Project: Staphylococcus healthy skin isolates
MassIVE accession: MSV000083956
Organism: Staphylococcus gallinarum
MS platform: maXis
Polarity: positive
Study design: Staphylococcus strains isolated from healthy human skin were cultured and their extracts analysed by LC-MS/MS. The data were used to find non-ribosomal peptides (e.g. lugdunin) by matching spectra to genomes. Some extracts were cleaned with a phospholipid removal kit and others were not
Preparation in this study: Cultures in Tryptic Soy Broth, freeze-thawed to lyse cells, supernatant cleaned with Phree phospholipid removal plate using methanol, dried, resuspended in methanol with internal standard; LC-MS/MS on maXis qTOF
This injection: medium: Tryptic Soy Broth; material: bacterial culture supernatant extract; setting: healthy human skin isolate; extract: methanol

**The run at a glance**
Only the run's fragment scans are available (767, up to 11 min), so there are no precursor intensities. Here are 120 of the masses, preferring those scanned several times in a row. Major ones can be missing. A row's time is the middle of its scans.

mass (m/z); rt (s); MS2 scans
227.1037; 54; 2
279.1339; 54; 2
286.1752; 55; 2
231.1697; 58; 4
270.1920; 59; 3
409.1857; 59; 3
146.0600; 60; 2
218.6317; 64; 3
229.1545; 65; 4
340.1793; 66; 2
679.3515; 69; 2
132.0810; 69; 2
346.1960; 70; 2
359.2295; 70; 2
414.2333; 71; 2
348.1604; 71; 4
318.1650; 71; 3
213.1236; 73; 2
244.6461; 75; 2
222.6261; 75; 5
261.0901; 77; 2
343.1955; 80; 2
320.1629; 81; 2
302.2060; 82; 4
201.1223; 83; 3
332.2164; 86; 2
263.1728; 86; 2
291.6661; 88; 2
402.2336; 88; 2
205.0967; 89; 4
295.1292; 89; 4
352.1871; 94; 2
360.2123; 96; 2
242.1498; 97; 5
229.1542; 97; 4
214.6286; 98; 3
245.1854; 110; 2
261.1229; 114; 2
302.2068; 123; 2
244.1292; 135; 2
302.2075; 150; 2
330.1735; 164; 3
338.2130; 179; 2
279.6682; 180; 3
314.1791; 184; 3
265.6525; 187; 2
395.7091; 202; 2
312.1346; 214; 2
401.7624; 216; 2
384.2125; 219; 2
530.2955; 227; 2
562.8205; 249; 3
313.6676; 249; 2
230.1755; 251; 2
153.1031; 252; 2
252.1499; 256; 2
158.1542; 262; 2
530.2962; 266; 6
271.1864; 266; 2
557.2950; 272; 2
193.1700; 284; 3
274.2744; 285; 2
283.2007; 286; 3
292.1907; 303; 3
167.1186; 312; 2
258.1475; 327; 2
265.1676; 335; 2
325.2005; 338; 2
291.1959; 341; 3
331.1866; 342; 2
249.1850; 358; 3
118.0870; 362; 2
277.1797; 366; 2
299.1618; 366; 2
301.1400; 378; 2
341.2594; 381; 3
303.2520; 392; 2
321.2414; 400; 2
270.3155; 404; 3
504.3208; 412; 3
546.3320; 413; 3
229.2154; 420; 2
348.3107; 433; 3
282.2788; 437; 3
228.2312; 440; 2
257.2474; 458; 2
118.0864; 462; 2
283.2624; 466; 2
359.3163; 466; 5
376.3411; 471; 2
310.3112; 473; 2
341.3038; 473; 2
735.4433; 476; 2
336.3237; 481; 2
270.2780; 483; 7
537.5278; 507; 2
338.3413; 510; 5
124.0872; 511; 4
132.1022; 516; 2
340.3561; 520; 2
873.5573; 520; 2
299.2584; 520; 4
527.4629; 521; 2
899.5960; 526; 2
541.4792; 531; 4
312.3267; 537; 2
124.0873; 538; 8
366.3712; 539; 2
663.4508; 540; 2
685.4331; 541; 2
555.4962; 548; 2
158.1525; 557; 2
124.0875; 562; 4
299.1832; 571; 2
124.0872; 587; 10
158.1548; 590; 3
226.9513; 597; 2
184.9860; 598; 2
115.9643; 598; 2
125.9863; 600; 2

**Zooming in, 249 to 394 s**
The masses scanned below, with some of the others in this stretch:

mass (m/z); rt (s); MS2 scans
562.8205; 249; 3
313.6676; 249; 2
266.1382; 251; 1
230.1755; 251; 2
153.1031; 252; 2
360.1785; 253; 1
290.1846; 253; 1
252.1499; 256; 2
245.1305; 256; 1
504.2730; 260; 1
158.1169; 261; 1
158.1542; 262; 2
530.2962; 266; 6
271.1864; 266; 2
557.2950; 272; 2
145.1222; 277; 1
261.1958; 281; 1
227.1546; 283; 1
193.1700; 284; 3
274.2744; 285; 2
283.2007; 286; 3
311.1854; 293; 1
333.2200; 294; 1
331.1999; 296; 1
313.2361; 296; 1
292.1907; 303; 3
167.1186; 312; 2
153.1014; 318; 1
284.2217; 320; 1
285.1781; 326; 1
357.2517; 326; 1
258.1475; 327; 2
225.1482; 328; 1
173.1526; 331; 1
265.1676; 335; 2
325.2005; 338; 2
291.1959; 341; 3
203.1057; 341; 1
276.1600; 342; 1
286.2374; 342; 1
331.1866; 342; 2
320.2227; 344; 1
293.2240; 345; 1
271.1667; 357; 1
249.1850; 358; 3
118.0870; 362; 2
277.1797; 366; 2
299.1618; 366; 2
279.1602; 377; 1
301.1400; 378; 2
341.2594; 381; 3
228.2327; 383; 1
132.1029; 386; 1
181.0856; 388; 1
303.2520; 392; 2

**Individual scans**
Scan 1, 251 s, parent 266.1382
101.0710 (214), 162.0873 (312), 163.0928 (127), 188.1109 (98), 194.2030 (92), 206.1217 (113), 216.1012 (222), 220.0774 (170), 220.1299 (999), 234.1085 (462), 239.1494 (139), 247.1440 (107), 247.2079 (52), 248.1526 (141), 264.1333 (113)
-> Best ion formula, uncertain: C14H20NO4+.

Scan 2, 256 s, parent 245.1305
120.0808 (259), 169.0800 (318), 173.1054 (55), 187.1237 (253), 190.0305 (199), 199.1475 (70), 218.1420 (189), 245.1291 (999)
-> Best ion formula, uncertain: C14H17N2O2+. This scan alone may not settle the call.

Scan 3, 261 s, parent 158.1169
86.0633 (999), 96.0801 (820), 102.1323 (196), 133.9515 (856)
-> C8H16NO2+; most likely C8H15NO2 as [M+H]+. No structure assigned.

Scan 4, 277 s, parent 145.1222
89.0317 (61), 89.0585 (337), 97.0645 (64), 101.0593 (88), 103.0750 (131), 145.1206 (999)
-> C8H17O2+; most likely C8H16O2 as [M+H]+. No structure assigned. Likely class: Fatty Acyls.
Fragment ions: m/z 145.1206 precursor; m/z 103.0750 C5H11O2+; m/z 101.0593 C5H9O2+; m/z 97.0645 C6H9O+
Structure candidates for C8H16O2 [M+H]+, most likely first: Methyl heptanoate, CCCCCCC(=O)OC (0.29); octanoate, CCCCCCCC(=O)O (0.26); 6-Methylheptanoic acid, CC(C)CCCCC(=O)O (0.07); Methyl 2-methylhexanoate, CCCCC(C)C(=O)OC (0.04); something else (0.34)

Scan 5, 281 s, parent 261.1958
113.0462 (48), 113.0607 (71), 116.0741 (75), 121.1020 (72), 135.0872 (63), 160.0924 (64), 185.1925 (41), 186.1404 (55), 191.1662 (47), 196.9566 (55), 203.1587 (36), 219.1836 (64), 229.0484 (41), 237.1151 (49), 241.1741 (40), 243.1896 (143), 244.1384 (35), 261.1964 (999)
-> Neutral losses: C2H2O to 219.1836. By mass alone: 121.1020 C9H13+.

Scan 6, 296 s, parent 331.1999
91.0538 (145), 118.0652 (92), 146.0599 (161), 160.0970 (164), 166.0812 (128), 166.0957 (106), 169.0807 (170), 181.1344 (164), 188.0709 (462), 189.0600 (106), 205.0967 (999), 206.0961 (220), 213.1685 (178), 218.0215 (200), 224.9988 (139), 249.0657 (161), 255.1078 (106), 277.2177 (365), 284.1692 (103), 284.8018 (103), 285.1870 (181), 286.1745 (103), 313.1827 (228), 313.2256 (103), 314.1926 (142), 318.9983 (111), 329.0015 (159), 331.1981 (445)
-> Best ion formula, uncertain: C19H27N2O3+. This scan alone may not settle the call. Much of the strong signal is not assigned to this ion.

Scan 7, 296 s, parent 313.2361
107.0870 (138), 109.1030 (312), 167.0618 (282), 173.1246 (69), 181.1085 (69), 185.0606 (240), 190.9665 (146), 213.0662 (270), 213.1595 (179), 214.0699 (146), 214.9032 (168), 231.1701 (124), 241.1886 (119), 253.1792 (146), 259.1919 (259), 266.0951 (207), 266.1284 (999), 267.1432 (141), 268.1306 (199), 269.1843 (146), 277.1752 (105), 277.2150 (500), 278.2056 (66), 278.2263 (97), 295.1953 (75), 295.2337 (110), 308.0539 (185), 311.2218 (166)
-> Best ion formula, uncertain: C18H33O4+.

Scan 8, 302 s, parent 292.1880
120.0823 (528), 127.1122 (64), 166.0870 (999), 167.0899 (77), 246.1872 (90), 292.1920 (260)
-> Tentative: Phe-C8:0 (C17H25NO3, [M+H]+), CCCCCCCC(=O)NC(Cc1ccccc1)C(=O)O, or a close isomer.
Fragment ions: m/z 292.1920 precursor; m/z 246.1872 C16H24NO+; m/z 166.0870 C9H12NO2+; m/z 127.1122 C8H15O+; m/z 120.0823 C8H10N+

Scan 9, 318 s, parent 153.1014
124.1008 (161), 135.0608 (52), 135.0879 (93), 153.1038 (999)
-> Best ion formula, uncertain: C8H13N2O+.

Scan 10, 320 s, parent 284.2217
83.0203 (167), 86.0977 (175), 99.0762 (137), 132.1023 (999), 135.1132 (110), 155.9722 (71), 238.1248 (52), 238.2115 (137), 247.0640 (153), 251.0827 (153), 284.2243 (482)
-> C16H30NO3+; most likely C16H29NO3 as [M+H]+. No structure assigned. Likely class: Carboxylic acids and derivatives.
Fragment ions: m/z 284.2243 precursor; m/z 132.1023 C6H14NO2+; m/z 86.0977 C5H12N+

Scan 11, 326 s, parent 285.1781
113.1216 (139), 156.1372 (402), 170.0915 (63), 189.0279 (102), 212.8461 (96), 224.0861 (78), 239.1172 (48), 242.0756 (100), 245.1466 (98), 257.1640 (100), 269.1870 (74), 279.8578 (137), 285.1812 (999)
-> Best ion formula, uncertain: C12H26N2NaO4+. Another ion of the same compound would help confirm this.

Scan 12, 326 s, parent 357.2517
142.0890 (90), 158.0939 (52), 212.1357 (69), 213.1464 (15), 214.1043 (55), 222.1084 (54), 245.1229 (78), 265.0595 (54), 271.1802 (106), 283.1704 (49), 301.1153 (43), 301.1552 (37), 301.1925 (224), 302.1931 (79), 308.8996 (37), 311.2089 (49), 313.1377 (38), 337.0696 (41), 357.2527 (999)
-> Neutral losses: C2H6O to 311.2089, C4H8 to 301.1925.

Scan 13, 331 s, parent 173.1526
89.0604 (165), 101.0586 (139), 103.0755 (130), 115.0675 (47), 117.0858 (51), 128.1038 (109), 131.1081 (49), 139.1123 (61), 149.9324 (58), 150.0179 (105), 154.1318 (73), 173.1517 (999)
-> C10H21O2+; most likely C10H20O2 as [M+H]+. No structure assigned.
Fragment ions: m/z 173.1517 precursor; m/z 139.1123 C9H15O+; m/z 131.1081 C7H15O2+; m/z 103.0755 C5H11O2+; m/z 101.0586 C5H9O2+
Structure candidates for C10H20O2 [M+H]+, most likely first: Methyl nonanoate, CCCCCCCCC(=O)OC (0.44); Octyl acetate, CCCCCCCCOC(C)=O (0.15); Capric acid, CCCCCCCCCC(=O)O (0.12); something else (0.29)

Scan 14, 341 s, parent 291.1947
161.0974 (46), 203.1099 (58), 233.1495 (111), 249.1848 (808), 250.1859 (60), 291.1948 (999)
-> The ion is C18H27O3+.
Fragment ions: m/z 291.1948 precursor; m/z 249.1848 C16H25O2+; m/z 161.0974 C11H13O+
Structure candidates, most likely first: COC(=O)CC(O)c1cc(C(C)(C)C)c(O)c(C(C)(C)C)c1 as [M+H-H2O]+ (0.08); 1-(3,5-ditert-butyl-4-hydroxyphenyl)butane-1,3-dione, CC(=O)CC(=O)c1cc(C(C)(C)C)c(O)c(C(C)(C)C)c1 as [M+H]+ (0.05); something else (0.87)

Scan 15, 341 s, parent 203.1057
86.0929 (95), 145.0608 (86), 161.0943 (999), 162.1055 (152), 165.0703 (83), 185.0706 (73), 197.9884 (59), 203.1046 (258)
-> The ion is C13H15O2+.
Fragment ions: m/z 203.1046 precursor; m/z 161.0943 C11H13O+

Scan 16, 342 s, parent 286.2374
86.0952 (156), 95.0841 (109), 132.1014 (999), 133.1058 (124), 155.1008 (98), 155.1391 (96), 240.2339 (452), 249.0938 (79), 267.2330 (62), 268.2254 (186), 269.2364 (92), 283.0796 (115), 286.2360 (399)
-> C16H32NO3+; most likely C16H31NO3 as [M+H]+. No structure assigned. Likely class: Carboxylic acids and derivatives.
Fragment ions: m/z 286.2360 precursor; m/z 268.2254 C16H30NO2+; m/z 240.2339 C15H30NO+; m/z 132.1014 C6H14NO2+; m/z 95.0841 C7H11+; m/z 86.0952 C5H12N+

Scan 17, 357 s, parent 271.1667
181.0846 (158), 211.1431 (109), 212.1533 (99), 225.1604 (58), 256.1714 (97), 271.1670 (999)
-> The ion is C16H24NaO2+. Another ion of the same compound would help confirm this.

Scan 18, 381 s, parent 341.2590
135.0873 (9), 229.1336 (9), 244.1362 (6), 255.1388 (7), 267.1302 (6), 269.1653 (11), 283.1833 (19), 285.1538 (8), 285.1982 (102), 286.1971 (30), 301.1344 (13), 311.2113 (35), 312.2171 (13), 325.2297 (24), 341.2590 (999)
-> Best ion formula, uncertain: C22H33N2O+.
Fragment ions: m/z 341.2590 precursor; m/z 325.2297 C21H29N2O+; m/z 311.2113 C20H27N2O+; m/z 285.1982 C18H25N2O+; m/z 283.1833 C18H23N2O+; m/z 269.1653 C17H21N2O+; m/z 229.1336 C14H17N2O+
Structure candidates for C22H32N2O [M+H]+, most likely first: CC(C)(C)c1cc(-c2cnc3n2CCCCC3)cc(C(C)(C)C)c1O (0.13); something else (0.87)

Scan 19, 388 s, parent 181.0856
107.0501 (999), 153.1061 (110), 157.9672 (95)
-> C10H13O3+; most likely C10H12O3 as [M+H]+. No structure assigned.
Fragment ions: m/z 107.0501 C7H7O+

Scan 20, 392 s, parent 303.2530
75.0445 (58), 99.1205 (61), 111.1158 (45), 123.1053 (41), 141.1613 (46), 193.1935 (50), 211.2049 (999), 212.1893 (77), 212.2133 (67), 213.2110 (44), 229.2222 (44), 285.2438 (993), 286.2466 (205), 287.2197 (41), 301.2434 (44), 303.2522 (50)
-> [M+H]+ of C17H34O4. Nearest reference: MG 14:0; the fit is partial.
Fragment ions: m/z 303.2522 precursor; m/z 285.2438 C17H33O3+; m/z 211.2049 C14H27O+; m/z 193.1935 C14H25+; m/z 111.1158 C8H15+; m/z 75.0445 C3H7O2+

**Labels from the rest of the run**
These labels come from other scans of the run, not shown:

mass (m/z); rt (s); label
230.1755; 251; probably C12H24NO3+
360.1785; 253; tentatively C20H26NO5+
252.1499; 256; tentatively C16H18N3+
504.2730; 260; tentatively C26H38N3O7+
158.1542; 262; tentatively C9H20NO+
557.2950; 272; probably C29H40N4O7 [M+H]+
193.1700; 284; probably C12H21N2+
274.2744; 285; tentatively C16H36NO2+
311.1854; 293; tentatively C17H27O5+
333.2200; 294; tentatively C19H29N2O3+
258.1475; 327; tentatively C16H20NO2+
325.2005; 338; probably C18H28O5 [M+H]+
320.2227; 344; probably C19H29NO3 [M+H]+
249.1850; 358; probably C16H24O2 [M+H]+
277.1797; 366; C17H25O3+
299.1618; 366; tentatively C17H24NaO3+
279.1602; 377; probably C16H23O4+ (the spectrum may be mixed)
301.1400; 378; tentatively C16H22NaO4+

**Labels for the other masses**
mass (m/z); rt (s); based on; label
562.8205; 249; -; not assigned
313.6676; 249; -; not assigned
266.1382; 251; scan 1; tentatively C14H20NO4+
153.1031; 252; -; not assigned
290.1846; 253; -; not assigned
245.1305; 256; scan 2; tentatively C14H17N2O2+
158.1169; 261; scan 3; probably C8H15NO2 [M+H]+
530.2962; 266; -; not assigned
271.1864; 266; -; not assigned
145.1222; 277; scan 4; probably C8H16O2 [M+H]+
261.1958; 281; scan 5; not assigned
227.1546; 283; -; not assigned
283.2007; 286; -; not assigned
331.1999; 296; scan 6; tentatively C19H27N2O3+ (the spectrum may be mixed)
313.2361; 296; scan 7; tentatively C18H33O4+
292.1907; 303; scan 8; tentatively Phe-C8:0 or an isomer, C17H25NO3 [M+H]+
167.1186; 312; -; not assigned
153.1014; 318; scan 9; tentatively C8H13N2O+
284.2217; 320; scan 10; probably C16H29NO3 [M+H]+
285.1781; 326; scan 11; tentatively C12H26N2NaO4+
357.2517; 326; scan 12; not assigned
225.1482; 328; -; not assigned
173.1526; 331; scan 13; probably C10H20O2 [M+H]+
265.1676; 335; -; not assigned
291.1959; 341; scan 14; C18H27O3+
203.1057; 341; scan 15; C13H15O2+
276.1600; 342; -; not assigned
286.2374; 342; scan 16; probably C16H31NO3 [M+H]+
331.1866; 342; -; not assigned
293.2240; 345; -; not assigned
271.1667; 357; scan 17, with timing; probably [M+Na]+ of the molecule that gives 249.1850 (C16H24O2)
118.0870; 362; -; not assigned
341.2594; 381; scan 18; tentatively C22H33N2O+
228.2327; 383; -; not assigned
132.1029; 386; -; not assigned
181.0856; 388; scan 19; probably C10H12O3 [M+H]+
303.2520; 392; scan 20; tentatively MG 14:0 or an isomer, C17H34O4 [M+H]+

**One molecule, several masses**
- At 358 s, 2 masses probably come from one molecule, C16H24O2: 249.1850 [M+H]+ and 271.1667 [M+Na]+.